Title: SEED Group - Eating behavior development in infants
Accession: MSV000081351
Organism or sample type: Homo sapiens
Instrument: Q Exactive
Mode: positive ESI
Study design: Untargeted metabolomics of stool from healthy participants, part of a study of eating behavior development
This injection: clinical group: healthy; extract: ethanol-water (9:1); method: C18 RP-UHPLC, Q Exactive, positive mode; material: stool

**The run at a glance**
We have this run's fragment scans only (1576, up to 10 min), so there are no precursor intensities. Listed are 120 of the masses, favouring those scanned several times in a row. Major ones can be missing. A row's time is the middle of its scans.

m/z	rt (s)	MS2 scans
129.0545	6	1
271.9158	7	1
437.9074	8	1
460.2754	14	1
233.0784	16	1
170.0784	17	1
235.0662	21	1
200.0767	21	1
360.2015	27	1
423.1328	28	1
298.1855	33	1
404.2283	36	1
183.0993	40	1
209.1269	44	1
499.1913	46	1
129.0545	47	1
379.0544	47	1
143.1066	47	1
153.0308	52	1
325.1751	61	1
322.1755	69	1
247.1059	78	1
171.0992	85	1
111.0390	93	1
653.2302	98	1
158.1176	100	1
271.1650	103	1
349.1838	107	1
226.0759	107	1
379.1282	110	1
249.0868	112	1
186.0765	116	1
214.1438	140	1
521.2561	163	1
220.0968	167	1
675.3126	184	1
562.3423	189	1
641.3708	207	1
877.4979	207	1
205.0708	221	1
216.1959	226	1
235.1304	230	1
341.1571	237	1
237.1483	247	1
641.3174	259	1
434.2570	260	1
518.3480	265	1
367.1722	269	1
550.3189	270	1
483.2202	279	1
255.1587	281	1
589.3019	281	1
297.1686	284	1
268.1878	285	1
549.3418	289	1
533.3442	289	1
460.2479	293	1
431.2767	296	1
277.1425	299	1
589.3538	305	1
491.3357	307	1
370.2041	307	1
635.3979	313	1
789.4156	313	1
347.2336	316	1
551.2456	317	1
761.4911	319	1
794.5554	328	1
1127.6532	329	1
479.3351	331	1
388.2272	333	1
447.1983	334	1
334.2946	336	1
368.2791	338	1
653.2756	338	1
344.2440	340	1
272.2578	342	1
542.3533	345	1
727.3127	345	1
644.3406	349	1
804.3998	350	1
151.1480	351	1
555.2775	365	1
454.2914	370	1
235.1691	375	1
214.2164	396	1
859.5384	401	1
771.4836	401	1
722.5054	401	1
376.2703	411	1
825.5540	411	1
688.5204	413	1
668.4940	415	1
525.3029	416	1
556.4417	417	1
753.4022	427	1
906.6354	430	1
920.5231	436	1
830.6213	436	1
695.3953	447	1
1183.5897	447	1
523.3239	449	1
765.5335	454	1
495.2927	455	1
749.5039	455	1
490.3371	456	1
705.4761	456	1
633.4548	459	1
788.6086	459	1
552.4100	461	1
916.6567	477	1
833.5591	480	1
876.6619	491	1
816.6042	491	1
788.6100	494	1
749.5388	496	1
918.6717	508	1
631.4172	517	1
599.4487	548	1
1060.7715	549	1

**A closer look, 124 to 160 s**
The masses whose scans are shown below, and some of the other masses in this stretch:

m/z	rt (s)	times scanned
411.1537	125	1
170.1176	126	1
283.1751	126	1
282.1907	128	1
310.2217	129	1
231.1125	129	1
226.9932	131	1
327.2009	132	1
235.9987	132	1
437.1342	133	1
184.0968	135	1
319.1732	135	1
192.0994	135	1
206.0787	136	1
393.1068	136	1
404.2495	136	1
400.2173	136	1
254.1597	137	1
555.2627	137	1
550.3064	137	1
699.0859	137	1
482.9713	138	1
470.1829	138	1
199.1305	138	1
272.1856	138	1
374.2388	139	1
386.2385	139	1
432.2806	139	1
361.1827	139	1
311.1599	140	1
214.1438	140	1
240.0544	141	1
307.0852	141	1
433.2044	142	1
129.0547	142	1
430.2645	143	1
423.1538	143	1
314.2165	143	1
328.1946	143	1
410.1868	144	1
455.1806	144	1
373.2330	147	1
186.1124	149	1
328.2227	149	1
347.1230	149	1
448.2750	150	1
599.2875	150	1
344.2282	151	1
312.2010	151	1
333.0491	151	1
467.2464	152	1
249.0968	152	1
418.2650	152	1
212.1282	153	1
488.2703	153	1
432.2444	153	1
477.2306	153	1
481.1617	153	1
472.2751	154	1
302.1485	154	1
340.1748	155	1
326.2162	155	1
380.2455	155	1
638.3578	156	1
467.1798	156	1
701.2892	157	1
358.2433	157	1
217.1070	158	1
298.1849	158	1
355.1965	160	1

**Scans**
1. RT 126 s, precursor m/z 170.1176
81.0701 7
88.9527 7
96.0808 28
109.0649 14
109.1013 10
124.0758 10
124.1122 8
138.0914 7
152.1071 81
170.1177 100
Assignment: Likely formula C9H15NO2 ([M+H]+, ion C9H16NO2+). (p = 0.81).
Peaks:
- 81.0701 C6H9+ loss of C3H7NO2
- 96.0808 C6H10N+ loss of C3H6O2
- 109.0649 C7H9O+ loss of C2H7NO
- 109.1013 C8H13+ loss of CH3NO2
- 124.0758 C7H10NO+ loss of C2H6O
- 124.1122 C8H14N+ loss of CH2O2
- 138.0914 C8H12NO+ loss of CH4O
- 152.1071 C9H14NO+ loss of H2O
- 170.1177 C9H16NO2+ (precursor)

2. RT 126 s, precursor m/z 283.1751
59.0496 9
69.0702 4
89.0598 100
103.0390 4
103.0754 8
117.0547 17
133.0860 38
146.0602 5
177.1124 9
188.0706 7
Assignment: Tentative: Hexaethylene glycol (C12H26O7, [M+H]+), OCCOCCOCCOCCOCCOCCO, or a close isomer.
Peaks:
- 89.0598 C4H9O2+ loss of C8H18O5
- 177.1124 C8H17O4+ loss of C4H10O3

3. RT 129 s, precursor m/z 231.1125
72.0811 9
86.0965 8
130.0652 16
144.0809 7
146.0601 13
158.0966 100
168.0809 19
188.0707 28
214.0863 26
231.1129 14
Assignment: Putatively Tetrahydroharman-3-carboxylic acid (C13H14N2O2, [M+H]+): CC1NC(C(=O)O)Cc2c1[nH]c1ccccc21.
Peaks:
- 130.0652 C9H8N+ indolylmethyl (quinolinium)
- 144.0809 C10H10N+ loss of C3H5NO2
- 146.0601 C9H8NO+ loss of C4H7NO
- 158.0966 C11H12N+ loss of C2H3NO2
- 168.0809 C12H10N+ loss of CH5NO2
- 188.0707 C11H10NO2+ loss of C2H5N
- 214.0863 C13H12NO2+ loss of NH3
- 231.1129 C13H15N2O2+ (precursor)

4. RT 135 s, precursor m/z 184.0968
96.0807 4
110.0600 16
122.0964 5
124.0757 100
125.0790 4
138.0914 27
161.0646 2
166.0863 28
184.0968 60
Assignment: Likely formula C9H13NO3 ([M+H]+, ion C9H14NO3+). (p = 0.92).
Possible structures for C9H13NO3 [M+H]+ (probability):
- CC1(C)OC(=O)C2C(=O)NCCC21: 0.07
- O=C(O)CC12CCCN1C(=O)CC2 (in silico): 0.04
- something else: 0.89
Peaks:
- 96.0807 C6H10N+ loss of C3H4O3
- 110.0600 C6H8NO+ loss of C3H6O2
- 122.0964 C8H12N+ loss of CH2O3
- 124.0757 C7H10NO+ loss of C2H4O2
- 138.0914 C8H12NO+ loss of CH2O2
- 166.0863 C9H12NO2+ loss of H2O
- 184.0968 C9H14NO3+ (precursor)

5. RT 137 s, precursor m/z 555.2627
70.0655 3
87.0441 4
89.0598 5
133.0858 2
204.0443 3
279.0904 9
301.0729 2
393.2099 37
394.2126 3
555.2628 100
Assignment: Likely formula C22H44O14 ([M+Na]+, ion C22H44NaO14+). This ion alone may not settle the call. (p = 0.92).
Peaks:
- 87.0441 C4H7O2+
- 89.0598 C4H9O2+
- 393.2099 C16H34NaO9+ loss of C6H10O5
- 555.2628 C22H44NaO14+ (precursor)

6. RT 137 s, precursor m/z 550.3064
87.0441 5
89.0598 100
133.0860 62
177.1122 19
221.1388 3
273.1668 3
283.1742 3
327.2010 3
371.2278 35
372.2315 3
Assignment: Comes out with scan 5, and together they fit one molecule, C22H44O14, as [M+Na]+ there and [M+NH4]+ here. The ion is then C22H48NO14+.
Possible structures for C22H44O14 [M+NH4]+ (probability):
- OCCOCCOCCOCCOCCOCCOCCOCCOC1OC(CO)C(O)C(O)C1O (in silico): 0.20
- something else: 0.80
Peaks:
- 87.0441 C4H7O2+
- 89.0598 C4H9O2+
- 177.1122 C8H17O4+
- 371.2278 C16H35O9+ loss of C6H13NO5

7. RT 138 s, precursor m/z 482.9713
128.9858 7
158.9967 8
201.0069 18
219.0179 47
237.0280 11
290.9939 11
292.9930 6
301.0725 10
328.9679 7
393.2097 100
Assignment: Reads as metal adduct ion. (p = 0.55)

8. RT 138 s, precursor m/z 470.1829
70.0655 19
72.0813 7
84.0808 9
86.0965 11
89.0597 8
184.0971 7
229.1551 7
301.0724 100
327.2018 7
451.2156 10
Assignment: Low-mass fragments fit 89.0597 C4H9O2+, 86.0965 C5H12N+, 84.0808 C5H10N+, 72.0813 C4H10N+, 70.0655 C4H8N+. Formula: undetermined. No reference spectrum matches.

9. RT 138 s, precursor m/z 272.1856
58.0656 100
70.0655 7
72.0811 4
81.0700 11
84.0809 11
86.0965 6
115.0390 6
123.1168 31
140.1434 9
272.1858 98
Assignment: Likely formula C14H25NO4 ([M+H]+, ion C14H26NO4+). (p = 0.94).
Possible structures for C14H25NO4 [M+H]+ (probability):
- COC(=O)CCC(=O)OC1CC(C)(C)NC(C)(C)C1: 0.25
- CC1(C)CC(OC(=O)CCCC(=O)O)CC(C)(C)N1: 0.23
- CC(CC(=O)OC1CC(C)(C)NC(C)(C)C1)C(=O)O: 0.04
- something else: 0.48
Peaks:
- 58.0656 C3H8N+
- 70.0655 C4H8N+
- 81.0700 C6H9+ loss of C8H17NO4
- 84.0809 C5H10N+ loss of C9H16O4
- 86.0965 C5H12N+ loss of C9H14O4
- 115.0390 C5H7O3+ loss of C9H19NO
- 123.1168 C9H15+ loss of C5H11NO4
- 140.1434 C9H18N+ loss of C5H8O4
- 272.1858 C14H26NO4+ (precursor)

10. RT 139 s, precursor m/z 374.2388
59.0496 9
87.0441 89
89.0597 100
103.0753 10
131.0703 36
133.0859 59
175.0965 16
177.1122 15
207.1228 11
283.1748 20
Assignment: Likely formula C15H32O9 ([M+NH4]+, ion C15H36NO9+). (p = 0.94).
Possible structures for C15H32O9 [M+NH4]+ (probability):
- OCCOCCOCCOCCOCCOCCOCC(O)CO: 0.16
- something else: 0.84
Peaks:
- 59.0496 C3H7O+
- 87.0441 C4H7O2+
- 89.0597 C4H9O2+
- 103.0753 C5H11O2+
- 131.0703 C6H11O3+
- 175.0965 C8H15O4+
- 177.1122 C8H17O4+
- 283.1748 C12H27O7+ loss of C3H9NO2

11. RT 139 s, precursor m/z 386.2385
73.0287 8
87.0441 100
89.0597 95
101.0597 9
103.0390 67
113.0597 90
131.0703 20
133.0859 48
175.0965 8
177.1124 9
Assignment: Likely formula C16H32O9 ([M+NH4]+, ion C16H36NO9+). (p = 0.92).
Peaks:
- 73.0287 C3H5O2+
- 87.0441 C4H7O2+
- 89.0597 C4H9O2+
- 101.0597 C5H9O2+
- 103.0390 C4H7O3+
- 113.0597 C6H9O2+
- 131.0703 C6H11O3+
- 175.0965 C8H15O4+
- 177.1124 C8H17O4+

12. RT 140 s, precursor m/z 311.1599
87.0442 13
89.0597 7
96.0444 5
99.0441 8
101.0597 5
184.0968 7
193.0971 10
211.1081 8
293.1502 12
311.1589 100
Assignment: Tentative composition C15H23N2O5+. (p = 0.61).
Peaks:
- 87.0442 C4H7O2+
- 89.0597 C4H9O2+
- 96.0444 C5H6NO+
- 99.0441 C5H7O2+
- 101.0597 C5H9O2+
- 184.0968 C9H14NO3+ loss of C6H9NO2
- 193.0971 C10H13N2O2+ loss of C5H10O3
- 211.1081 C10H15N2O3+ loss of C5H8O2
- 293.1502 C15H21N2O4+ loss of H2O
- 311.1589 C15H23N2O5+ (precursor)

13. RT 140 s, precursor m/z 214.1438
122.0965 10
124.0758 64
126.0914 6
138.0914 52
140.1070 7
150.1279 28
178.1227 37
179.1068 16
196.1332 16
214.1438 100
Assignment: The ion is C11H20NO3+. (p = 1.00).
Peaks:
- 122.0965 C8H12N+ loss of C3H8O3
- 124.0758 C7H10NO+ loss of C4H10O2
- 126.0914 C7H12NO+ loss of C4H8O2
- 138.0914 C8H12NO+ loss of C3H8O2
- 140.1070 C8H14NO+ loss of C3H6O2
- 150.1279 C10H16N+ loss of CH2O2 + H2O
- 178.1227 C11H16NO+ loss of 2 H2O
- 179.1068 C11H15O2+ loss of H2O + NH3
- 196.1332 C11H18NO2+ loss of H2O
- 214.1438 C11H20NO3+ (precursor)

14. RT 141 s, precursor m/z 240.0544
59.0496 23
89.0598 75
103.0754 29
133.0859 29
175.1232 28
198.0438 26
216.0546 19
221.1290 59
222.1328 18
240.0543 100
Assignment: Mass differences fit C2H2O to 198.0438. Low-mass fragments fit 103.0754 C5H11O2+, 89.0598 C4H9O2+, 59.0496 C3H7O+. Formula: undetermined. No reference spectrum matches.

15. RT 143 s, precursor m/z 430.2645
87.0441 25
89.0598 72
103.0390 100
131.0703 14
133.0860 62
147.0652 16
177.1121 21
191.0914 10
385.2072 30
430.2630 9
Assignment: Likely formula C18H36O10 ([M+NH4]+, ion C18H40NO10+). (p = 0.94).
Possible structures for C18H36O10 [M+NH4]+ (probability):
- CCOC(=O)COCCOCCOCCOCCOCCOCCOCCO: 0.35
- COC(=O)CCOCCOCCOCCOCCOCCOCCOCCO: 0.13
- something else: 0.52
Peaks:
- 87.0441 C4H7O2+
- 89.0598 C4H9O2+
- 103.0390 C4H7O3+
- 131.0703 C6H11O3+
- 147.0652 C6H11O4+
- 177.1121 C8H17O4+
- 191.0914 C8H15O5+
- 385.2072 C16H33O10+ loss of C2H7N
- 430.2630 C18H40NO10+ (precursor)

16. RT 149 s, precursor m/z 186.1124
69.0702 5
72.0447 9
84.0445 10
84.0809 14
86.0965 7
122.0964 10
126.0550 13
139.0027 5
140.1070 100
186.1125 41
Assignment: The ion is C9H16NO3+. (p = 1.00). Class: Carboxylic acids and derivatives.
Peaks:
- 69.0702 C5H9+ loss of C4H7NO3
- 72.0447 C3H6NO+ loss of C6H10O2
- 84.0445 C4H6NO+ loss of C5H10O2
- 84.0809 C5H10N+ loss of C4H6O3
- 86.0965 C5H12N+ loss of C4H4O3
- 122.0964 C8H12N+ loss of CH2O2 + H2O
- 126.0550 C6H8NO2+ loss of C3H8O
- 140.1070 C8H14NO+ loss of CH2O2
- 186.1125 C9H16NO3+ (precursor)

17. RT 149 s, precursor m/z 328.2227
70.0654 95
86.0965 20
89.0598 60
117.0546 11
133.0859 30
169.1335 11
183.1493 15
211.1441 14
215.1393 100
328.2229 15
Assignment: Likely formula C16H29N3O4 ([M+H]+, ion C16H30N3O4+). (p = 0.96).
Possible structures for C16H29N3O4 [M+H]+ (probability):
- Diprotin B, CC(C)CC(NC(=O)C1CCCN1C(=O)C(N)C(C)C)C(=O)O: 0.18
- CCC(C)C(NC(=O)C1CCCN1C(=O)C(N)C(C)C)C(=O)O: 0.12
- Ile-Pro-Val, CCC(C)C(N)C(=O)N1CCCC1C(=O)NC(C(=O)O)C(C)C: 0.11
- Leu-Pro-Val, CC(C)CC(N)C(=O)N1CCCC1C(=O)NC(C(=O)O)C(C)C: 0.04
- something else: 0.55
Peaks:
- 70.0654 C4H8N+
- 86.0965 C5H12N+
- 117.0546 C5H9O3+
- 169.1335 C9H17N2O+ loss of C7H13NO3
- 183.1493 C10H19N2O+ loss of C6H11NO3
- 211.1441 C11H19N2O2+ loss of C5H11NO2
- 215.1393 C10H19N2O3+ loss of C6H11NO
- 328.2229 C16H30N3O4+ (precursor)

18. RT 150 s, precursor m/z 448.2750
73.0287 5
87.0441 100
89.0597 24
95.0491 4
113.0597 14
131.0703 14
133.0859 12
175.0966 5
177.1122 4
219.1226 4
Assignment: Tentative composition C18H42NO11+. (p = 0.66).
Peaks:
- 73.0287 C3H5O2+
- 87.0441 C4H7O2+
- 89.0597 C4H9O2+
- 95.0491 C6H7O+
- 113.0597 C6H9O2+
- 131.0703 C6H11O3+
- 175.0966 C8H15O4+
- 219.1226 C10H19O5+

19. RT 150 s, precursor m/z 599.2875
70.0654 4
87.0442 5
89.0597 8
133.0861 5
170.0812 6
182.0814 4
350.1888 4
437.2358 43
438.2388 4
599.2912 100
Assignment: Mass differences fit C6H10O5 to 437.2358. Low-mass fragments fit 170.0812 C8H12NO3+, 89.0597 C4H9O2+, 87.0442 C4H7O2+, 70.0654 C4H8N+. Formula: undetermined. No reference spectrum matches.

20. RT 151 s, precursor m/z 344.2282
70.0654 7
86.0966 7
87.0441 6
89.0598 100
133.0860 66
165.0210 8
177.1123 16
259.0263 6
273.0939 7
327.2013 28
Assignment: C14H30O8, seen as [M+NH4]+; assigned to heptaethylene glycol, OCCOCCOCCOCCOCCOCCOCCO. (p = 0.93). Class: Organooxygen compounds.
Possible structures for C14H30O8 [M+NH4]+ (probability):
- heptaethylene glycol, OCCOCCOCCOCCOCCOCCOCCO: 0.93
- something else: 0.07
Peaks:
- 87.0441 C4H7O2+
- 89.0598 C4H9O2+ from *CCOCCO
- 177.1123 C8H17O4+ from *CCOCCOCCOCCO
- 327.2013 C14H31O8+ loss of NH3

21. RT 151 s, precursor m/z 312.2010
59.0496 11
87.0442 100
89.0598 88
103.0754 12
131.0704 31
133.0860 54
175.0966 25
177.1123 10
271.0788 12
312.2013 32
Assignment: Likely formula C13H26O7 ([M+NH4]+, ion C13H30NO7+). (p = 0.80).
Possible structures for C13H26O7 [M+NH4]+ (probability):
- COCCOCCOCCOCCOCCC(=O)OC: 0.29
- OCCOCCOCCOCCOCCOCC1CO1: 0.04
- COCCOCCOCCOCCOCCOCC=O: 0.04
- something else: 0.63
Peaks:
- 59.0496 C3H7O+
- 87.0442 C4H7O2+
- 89.0598 C4H9O2+
- 103.0754 C5H11O2+
- 131.0704 C6H11O3+
- 177.1123 C8H17O4+ loss of C5H13NO3
- 312.2013 C13H30NO7+ (precursor)

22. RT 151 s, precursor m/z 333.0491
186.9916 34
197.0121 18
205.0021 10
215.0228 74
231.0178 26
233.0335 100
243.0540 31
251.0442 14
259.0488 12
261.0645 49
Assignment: Reads as metal adduct ion. (p = 0.62)

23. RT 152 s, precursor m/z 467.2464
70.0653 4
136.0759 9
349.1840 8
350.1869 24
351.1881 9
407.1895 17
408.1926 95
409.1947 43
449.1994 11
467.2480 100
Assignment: Tentative composition C19H40NaO11+. This ion alone may not settle the call.

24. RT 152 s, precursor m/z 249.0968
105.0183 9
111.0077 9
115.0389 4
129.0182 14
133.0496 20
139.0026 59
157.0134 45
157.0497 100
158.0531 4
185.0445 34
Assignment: Likely formula C10H16O7 ([M+H]+, ion C10H17O7+). (p = 1.00).
Peaks:
- 105.0183 C3H5O4+ loss of C7H12O3
- 111.0077 C5H3O3+
- 129.0182 C5H5O4+ loss of C5H12O3
- 133.0496 C5H9O4+ loss of C5H8O3
- 157.0497 C7H9O4+ loss of C3H8O3
- 185.0445 C8H9O5+

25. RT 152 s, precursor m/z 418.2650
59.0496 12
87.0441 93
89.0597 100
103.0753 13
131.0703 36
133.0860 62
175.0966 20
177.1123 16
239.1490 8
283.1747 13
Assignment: Likely formula C17H36O10 ([M+NH4]+, ion C17H40NO10+). (p = 0.93).
Peaks:
- 59.0496 C3H7O+
- 87.0441 C4H7O2+
- 89.0597 C4H9O2+
- 103.0753 C5H11O2+
- 131.0703 C6H11O3+
- 175.0966 C8H15O4+
- 177.1123 C8H17O4+
- 239.1490 C10H23O6+ loss of C7H17NO4
- 283.1747 C12H27O7+ loss of C5H13NO3

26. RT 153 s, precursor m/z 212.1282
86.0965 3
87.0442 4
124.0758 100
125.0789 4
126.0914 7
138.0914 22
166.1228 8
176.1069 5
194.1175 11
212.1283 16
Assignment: The ion is C11H18NO3+. (p = 1.00).
Peaks:
- 124.0758 C7H10NO+ loss of C4H8O2
- 126.0914 C7H12NO+ loss of C4H6O2
- 138.0914 C8H12NO+ loss of C3H6O2
- 166.1228 C10H16NO+ loss of CH2O2
- 176.1069 C11H14NO+ loss of 2 H2O
- 194.1175 C11H16NO2+ loss of H2O
- 212.1283 C11H18NO3+ (precursor)

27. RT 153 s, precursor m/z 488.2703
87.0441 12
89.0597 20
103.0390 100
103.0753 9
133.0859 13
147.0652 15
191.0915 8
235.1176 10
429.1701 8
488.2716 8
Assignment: Likely formula C20H38O12 ([M+NH4]+, ion C20H42NO12+). (p = 0.88).
Possible structures for C20H38O12 [M+NH4]+ (probability):
- CCOC(=O)COCCOCCOCCOCCOCCOCCOCCOCC(=O)O (in silico): 0.15
- COC(=O)CCOCCOCCOCCOCCOCCOCCOCCOCC(=O)O: 0.13
- COC(=O)COCCOCCOCCOCCOCCOCCOCCOCC(=O)OC: 0.04
- CC(=O)OCCOCCOCCOCCOCCOCCOCCOCCOCC(=O)O: 0.03
- something else: 0.65
Peaks:
- 87.0441 C4H7O2+
- 89.0597 C4H9O2+
- 103.0390 C4H7O3+
- 103.0753 C5H11O2+
- 147.0652 C6H11O4+
- 191.0915 C8H15O5+
- 235.1176 C10H19O6+
- 488.2716 C20H42NO12+ (precursor)

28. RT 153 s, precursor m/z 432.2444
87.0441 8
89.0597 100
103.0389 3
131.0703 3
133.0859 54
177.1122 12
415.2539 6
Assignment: Tentative composition C17H38NO11+. (p = 0.69).
Possible structures for C17H34O11 [M+NH4]+ (probability):
- O=C(O)OCCOCCOCCOCCOCCOCCOCCOCCO: 0.49
- something else: 0.51
Peaks:
- 87.0441 C4H7O2+
- 89.0597 C4H9O2+
- 177.1122 C8H17O4+

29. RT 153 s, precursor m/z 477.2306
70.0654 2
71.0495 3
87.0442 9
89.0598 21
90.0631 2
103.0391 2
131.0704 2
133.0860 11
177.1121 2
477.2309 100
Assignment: The ion is C21H34N4NaO7+. This ion alone may not settle the call. (p = 0.94).
Peaks:
- 70.0654 C4H8N+
- 71.0495 C4H7O+
- 87.0442 C4H7O2+
- 89.0598 C4H9O2+
- 103.0391 C4H7O3+
- 131.0704 C6H11O3+
- 177.1121 C8H17O4+
- 477.2309 C21H34N4NaO7+ (precursor)

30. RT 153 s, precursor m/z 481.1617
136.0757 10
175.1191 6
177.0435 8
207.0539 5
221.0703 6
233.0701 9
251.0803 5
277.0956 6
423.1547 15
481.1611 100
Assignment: Reads as metal adduct ion. (p = 0.63)

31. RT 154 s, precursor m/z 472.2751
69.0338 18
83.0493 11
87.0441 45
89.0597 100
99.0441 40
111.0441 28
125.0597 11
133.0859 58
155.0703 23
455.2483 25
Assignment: Likely formula C20H38O11 ([M+NH4]+, ion C20H42NO11+). (p = 0.97).
Possible structures for C20H38O11 [M+NH4]+ (probability):
- OCCOCCOCCOCCOC1COC2C(OCCOCCOCCO)COC12 (in silico): 0.12
- OCCOCCOCCOCCOC=COC=COCCOCCOCCOCCO (in silico): 0.03
- something else: 0.85
Peaks:
- 69.0338 C4H5O+
- 83.0493 C5H7O+
- 87.0441 C4H7O2+
- 89.0597 C4H9O2+
- 99.0441 C5H7O2+
- 111.0441 C6H7O2+
- 125.0597 C7H9O2+
- 155.0703 C8H11O3+
- 455.2483 C20H39O11+ loss of NH3

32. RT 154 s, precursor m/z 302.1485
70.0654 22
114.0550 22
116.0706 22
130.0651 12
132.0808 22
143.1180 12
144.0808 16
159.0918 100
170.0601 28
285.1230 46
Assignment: Formula C16H19N3O3, ion [M+H]+. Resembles trp-pro (c1[nH]c2ccccc2c1CC(N)C(=O)N1CCCC1C(=O)O) but not peak for peak; possibly an isomer.
Peaks:
- 132.0808 C9H10N+ loss of C7H10N2O3
- 144.0808 C10H10N+ loss of C6H10N2O3
- 159.0918 C10H11N2+ loss of C6H9NO3
- 170.0601 C11H8NO+ loss of C5H12N2O2
- 285.1230 C16H17N2O3+ loss of NH3

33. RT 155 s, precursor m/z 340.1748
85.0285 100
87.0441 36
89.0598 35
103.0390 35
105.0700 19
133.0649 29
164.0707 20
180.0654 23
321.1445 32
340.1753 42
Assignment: Tentatively the lipid CAR 10:4;O2 (C17H25NO6, [M+H]+). (p = 0.55).
Peaks:
- 85.0285 C4H5O2+
- 87.0441 C4H7O2+
- 89.0598 C4H9O2+
- 103.0390 C4H7O3+
- 105.0700 C8H9+
- 133.0649 C9H9O+
- 164.0707 C9H10NO2+ loss of C8H16O4
- 180.0654 C9H10NO3+ loss of C8H16O3
- 340.1753 C17H26NO6+ (precursor)

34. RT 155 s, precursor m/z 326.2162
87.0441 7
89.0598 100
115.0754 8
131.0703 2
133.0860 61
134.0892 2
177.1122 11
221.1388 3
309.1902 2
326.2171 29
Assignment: Likely formula C14H28O7 ([M+NH4]+, ion C14H32NO7+). (p = 0.93).
Possible structures (probability):
- 21-Crown-7, C1COCCOCCOCCOCCOCCOCCO1 as [M+NH4]+: 0.45
- C=COCCOCCOCCOCCOCCOCCO as [M+NH4]+: 0.12
- 2-methyl-1,3,6,9,12,15,18-heptaoxacycloicosane, CC1OCCOCCOCCOCCOCCOCCO1 as [M+NH4]+: 0.07
- NCCOCCOCCOCCOCCOCCOCCO as [M+H]+: 0.03
- something else: 0.33
Peaks:
- 87.0441 C4H7O2+
- 89.0598 C4H9O2+
- 115.0754 C6H11O2+
- 177.1122 C8H17O4+ loss of C6H15NO3
- 326.2171 C14H32NO7+ (precursor)

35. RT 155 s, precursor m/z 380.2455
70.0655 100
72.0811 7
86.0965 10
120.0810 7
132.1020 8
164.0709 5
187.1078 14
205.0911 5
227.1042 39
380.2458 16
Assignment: Low-mass fragments fit 132.1020 C6H14NO2+, 120.0810 C8H10N+, 86.0965 C5H12N+, 72.0811 C4H10N+, 70.0655 C4H8N+. Formula: undetermined. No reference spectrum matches.

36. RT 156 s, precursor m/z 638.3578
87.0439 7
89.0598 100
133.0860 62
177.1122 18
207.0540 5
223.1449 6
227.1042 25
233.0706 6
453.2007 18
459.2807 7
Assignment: Likely formula C26H52O16 ([M+NH4]+, ion C26H56NO16+). (p = 0.94). Class: Organooxygen compounds.
Possible structures for C26H52O16 [M+NH4]+ (probability):
- OCCOCCOCCOCCOCCOCCOCCOCCOCCOCCOC1OC(CO)C(O)C(O)C1O (in silico): 0.18
- OCCOCCOCCOCCOCCOCCOCCOCCOCCOCCOCC1OC(O)C(O)C(O)C1O: 0.04
- something else: 0.78
Peaks:
- 87.0439 C4H7O2+
- 89.0598 C4H9O2+
- 177.1122 C8H17O4+
- 459.2807 C20H43O11+ loss of C6H13NO5

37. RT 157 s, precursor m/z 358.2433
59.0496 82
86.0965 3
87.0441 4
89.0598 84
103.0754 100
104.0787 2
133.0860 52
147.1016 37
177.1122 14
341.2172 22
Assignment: Likely COCCOCCOCCOCCOCCOCCOCCO (C15H32O8, [M+NH4]+). (p = 0.79).
Possible structures for C15H32O8 [M+NH4]+ (probability):
- COCCOCCOCCOCCOCCOCCOCCO: 0.79
- something else: 0.21
Peaks:
- 59.0496 C3H7O+
- 89.0598 C4H9O2+
- 103.0754 C5H11O2+ from *CCOCCOC
- 147.1016 C7H15O3+ from *CCOCCOCCOC
- 177.1122 C8H17O4+
- 341.2172 C15H33O8+ loss of NH3

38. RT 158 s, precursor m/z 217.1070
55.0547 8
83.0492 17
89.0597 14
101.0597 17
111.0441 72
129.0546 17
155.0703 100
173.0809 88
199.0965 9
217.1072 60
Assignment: The ion is C10H17O5+. (p = 0.99).
Peaks:
- 55.0547 C4H7+ loss of C6H10O5
- 83.0492 C5H7O+ loss of C5H10O4
- 89.0597 C4H9O2+ loss of C6H8O3
- 101.0597 C5H9O2+ loss of C5H8O3
- 111.0441 C6H7O2+ loss of C4H10O3
- 129.0546 C6H9O3+ loss of C4H8O2
- 155.0703 C8H11O3+ loss of C2H6O2
- 173.0809 C8H13O4+ loss of C2H4O
- 199.0965 C10H15O4+ loss of H2O
- 217.1072 C10H17O5+ (precursor)

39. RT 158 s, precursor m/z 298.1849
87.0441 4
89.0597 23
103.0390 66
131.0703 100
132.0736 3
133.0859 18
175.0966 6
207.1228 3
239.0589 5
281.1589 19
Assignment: Likely formula C12H24O7 ([M+NH4]+, ion C12H28NO7+). (p = 0.96).
Possible structures for C12H24O7 [M+NH4]+ (probability):
- CCOC(=O)COCCOCCOCCOCCO: 0.30
- something else: 0.70
Peaks:
- 87.0441 C4H7O2+
- 89.0597 C4H9O2+
- 103.0390 C4H7O3+
- 131.0703 C6H11O3+
- 281.1589 C12H25O7+ loss of NH3

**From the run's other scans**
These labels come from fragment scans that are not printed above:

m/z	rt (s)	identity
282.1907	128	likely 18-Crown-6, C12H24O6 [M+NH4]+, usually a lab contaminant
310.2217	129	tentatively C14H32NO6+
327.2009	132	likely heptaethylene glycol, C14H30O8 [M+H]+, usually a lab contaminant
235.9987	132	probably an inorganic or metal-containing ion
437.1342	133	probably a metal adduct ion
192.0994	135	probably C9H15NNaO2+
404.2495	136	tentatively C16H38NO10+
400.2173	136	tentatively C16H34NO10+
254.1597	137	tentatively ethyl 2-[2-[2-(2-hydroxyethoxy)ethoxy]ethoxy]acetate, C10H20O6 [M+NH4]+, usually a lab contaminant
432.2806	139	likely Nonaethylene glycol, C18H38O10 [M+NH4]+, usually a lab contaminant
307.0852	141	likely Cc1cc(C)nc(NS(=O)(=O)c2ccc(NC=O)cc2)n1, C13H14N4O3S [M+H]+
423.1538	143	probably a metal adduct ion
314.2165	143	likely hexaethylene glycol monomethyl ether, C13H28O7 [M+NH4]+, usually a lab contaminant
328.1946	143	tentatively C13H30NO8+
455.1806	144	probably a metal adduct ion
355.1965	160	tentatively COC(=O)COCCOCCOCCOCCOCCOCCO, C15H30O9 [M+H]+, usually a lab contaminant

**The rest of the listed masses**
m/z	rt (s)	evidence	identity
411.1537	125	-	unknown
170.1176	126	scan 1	probably C9H15NO2 [M+H]+
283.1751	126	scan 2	tentatively Hexaethylene glycol or an isomer, C12H26O7 [M+H]+, usually a lab contaminant
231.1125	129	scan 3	putatively Tetrahydroharman-3-carboxylic acid, C13H14N2O2 [M+H]+
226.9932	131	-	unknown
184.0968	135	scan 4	probably C9H13NO3 [M+H]+
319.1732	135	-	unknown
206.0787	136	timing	probably [M+Na]+ of the molecule that gives 184.0968 (C9H13NO3)
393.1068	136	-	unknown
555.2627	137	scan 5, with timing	probably [M+Na]+ of the molecule that gives 550.3064 (C22H44O14)
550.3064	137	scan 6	probably C22H44O14 [M+NH4]+
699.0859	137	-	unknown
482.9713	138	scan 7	probably a metal adduct ion
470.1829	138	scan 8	unknown
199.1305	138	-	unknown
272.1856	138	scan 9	probably C14H25NO4 [M+H]+
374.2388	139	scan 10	probably C15H32O9 [M+NH4]+
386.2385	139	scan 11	probably C16H32O9 [M+NH4]+
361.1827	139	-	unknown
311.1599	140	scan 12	tentatively C15H23N2O5+
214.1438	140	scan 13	C11H20NO3+
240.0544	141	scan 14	unknown
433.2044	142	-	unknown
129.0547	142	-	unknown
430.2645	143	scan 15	probably C18H36O10 [M+NH4]+
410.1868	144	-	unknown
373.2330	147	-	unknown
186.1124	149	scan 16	C9H16NO3+
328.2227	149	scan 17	probably C16H29N3O4 [M+H]+
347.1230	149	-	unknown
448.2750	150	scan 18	tentatively C18H42NO11+
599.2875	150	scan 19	unknown
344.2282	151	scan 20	heptaethylene glycol, C14H30O8 [M+NH4]+, usually a lab contaminant
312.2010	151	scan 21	probably C13H26O7 [M+NH4]+
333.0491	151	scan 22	probably a metal adduct ion
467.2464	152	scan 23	tentatively C19H40NaO11+
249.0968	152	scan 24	probably C10H16O7 [M+H]+
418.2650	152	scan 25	probably C17H36O10 [M+NH4]+
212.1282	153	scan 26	C11H18NO3+
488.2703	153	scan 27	probably C20H38O12 [M+NH4]+
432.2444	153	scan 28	tentatively C17H38NO11+
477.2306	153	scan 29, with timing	probably C21H34N4NaO7+, though it may just be [M+Na]+ of the molecule that gives 472.2751 (C20H38O11)
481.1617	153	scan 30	probably a metal adduct ion
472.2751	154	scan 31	probably C20H38O11 [M+NH4]+
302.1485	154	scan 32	tentatively trp-pro or an isomer, C16H19N3O3 [M+H]+
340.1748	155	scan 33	tentatively CAR 10:4;O2, C17H25NO6 [M+H]+
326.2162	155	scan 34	probably C14H28O7 [M+NH4]+
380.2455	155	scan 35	unknown
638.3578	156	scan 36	probably C26H52O16 [M+NH4]+
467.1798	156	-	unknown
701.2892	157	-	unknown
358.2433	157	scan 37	likely COCCOCCOCCOCCOCCOCCOCCO, C15H32O8 [M+NH4]+, usually a lab contaminant
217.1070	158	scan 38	C10H17O5+
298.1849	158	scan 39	probably C12H24O7 [M+NH4]+

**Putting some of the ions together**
- At 135 s, 2 masses probably come from one molecule, C9H13NO3: 184.0968 [M+H]+ and 206.0787 [M+Na]+.
- At 137 s, 2 masses probably come from one molecule, C22H44O14: 550.3064 [M+NH4]+ and 555.2627 [M+Na]+.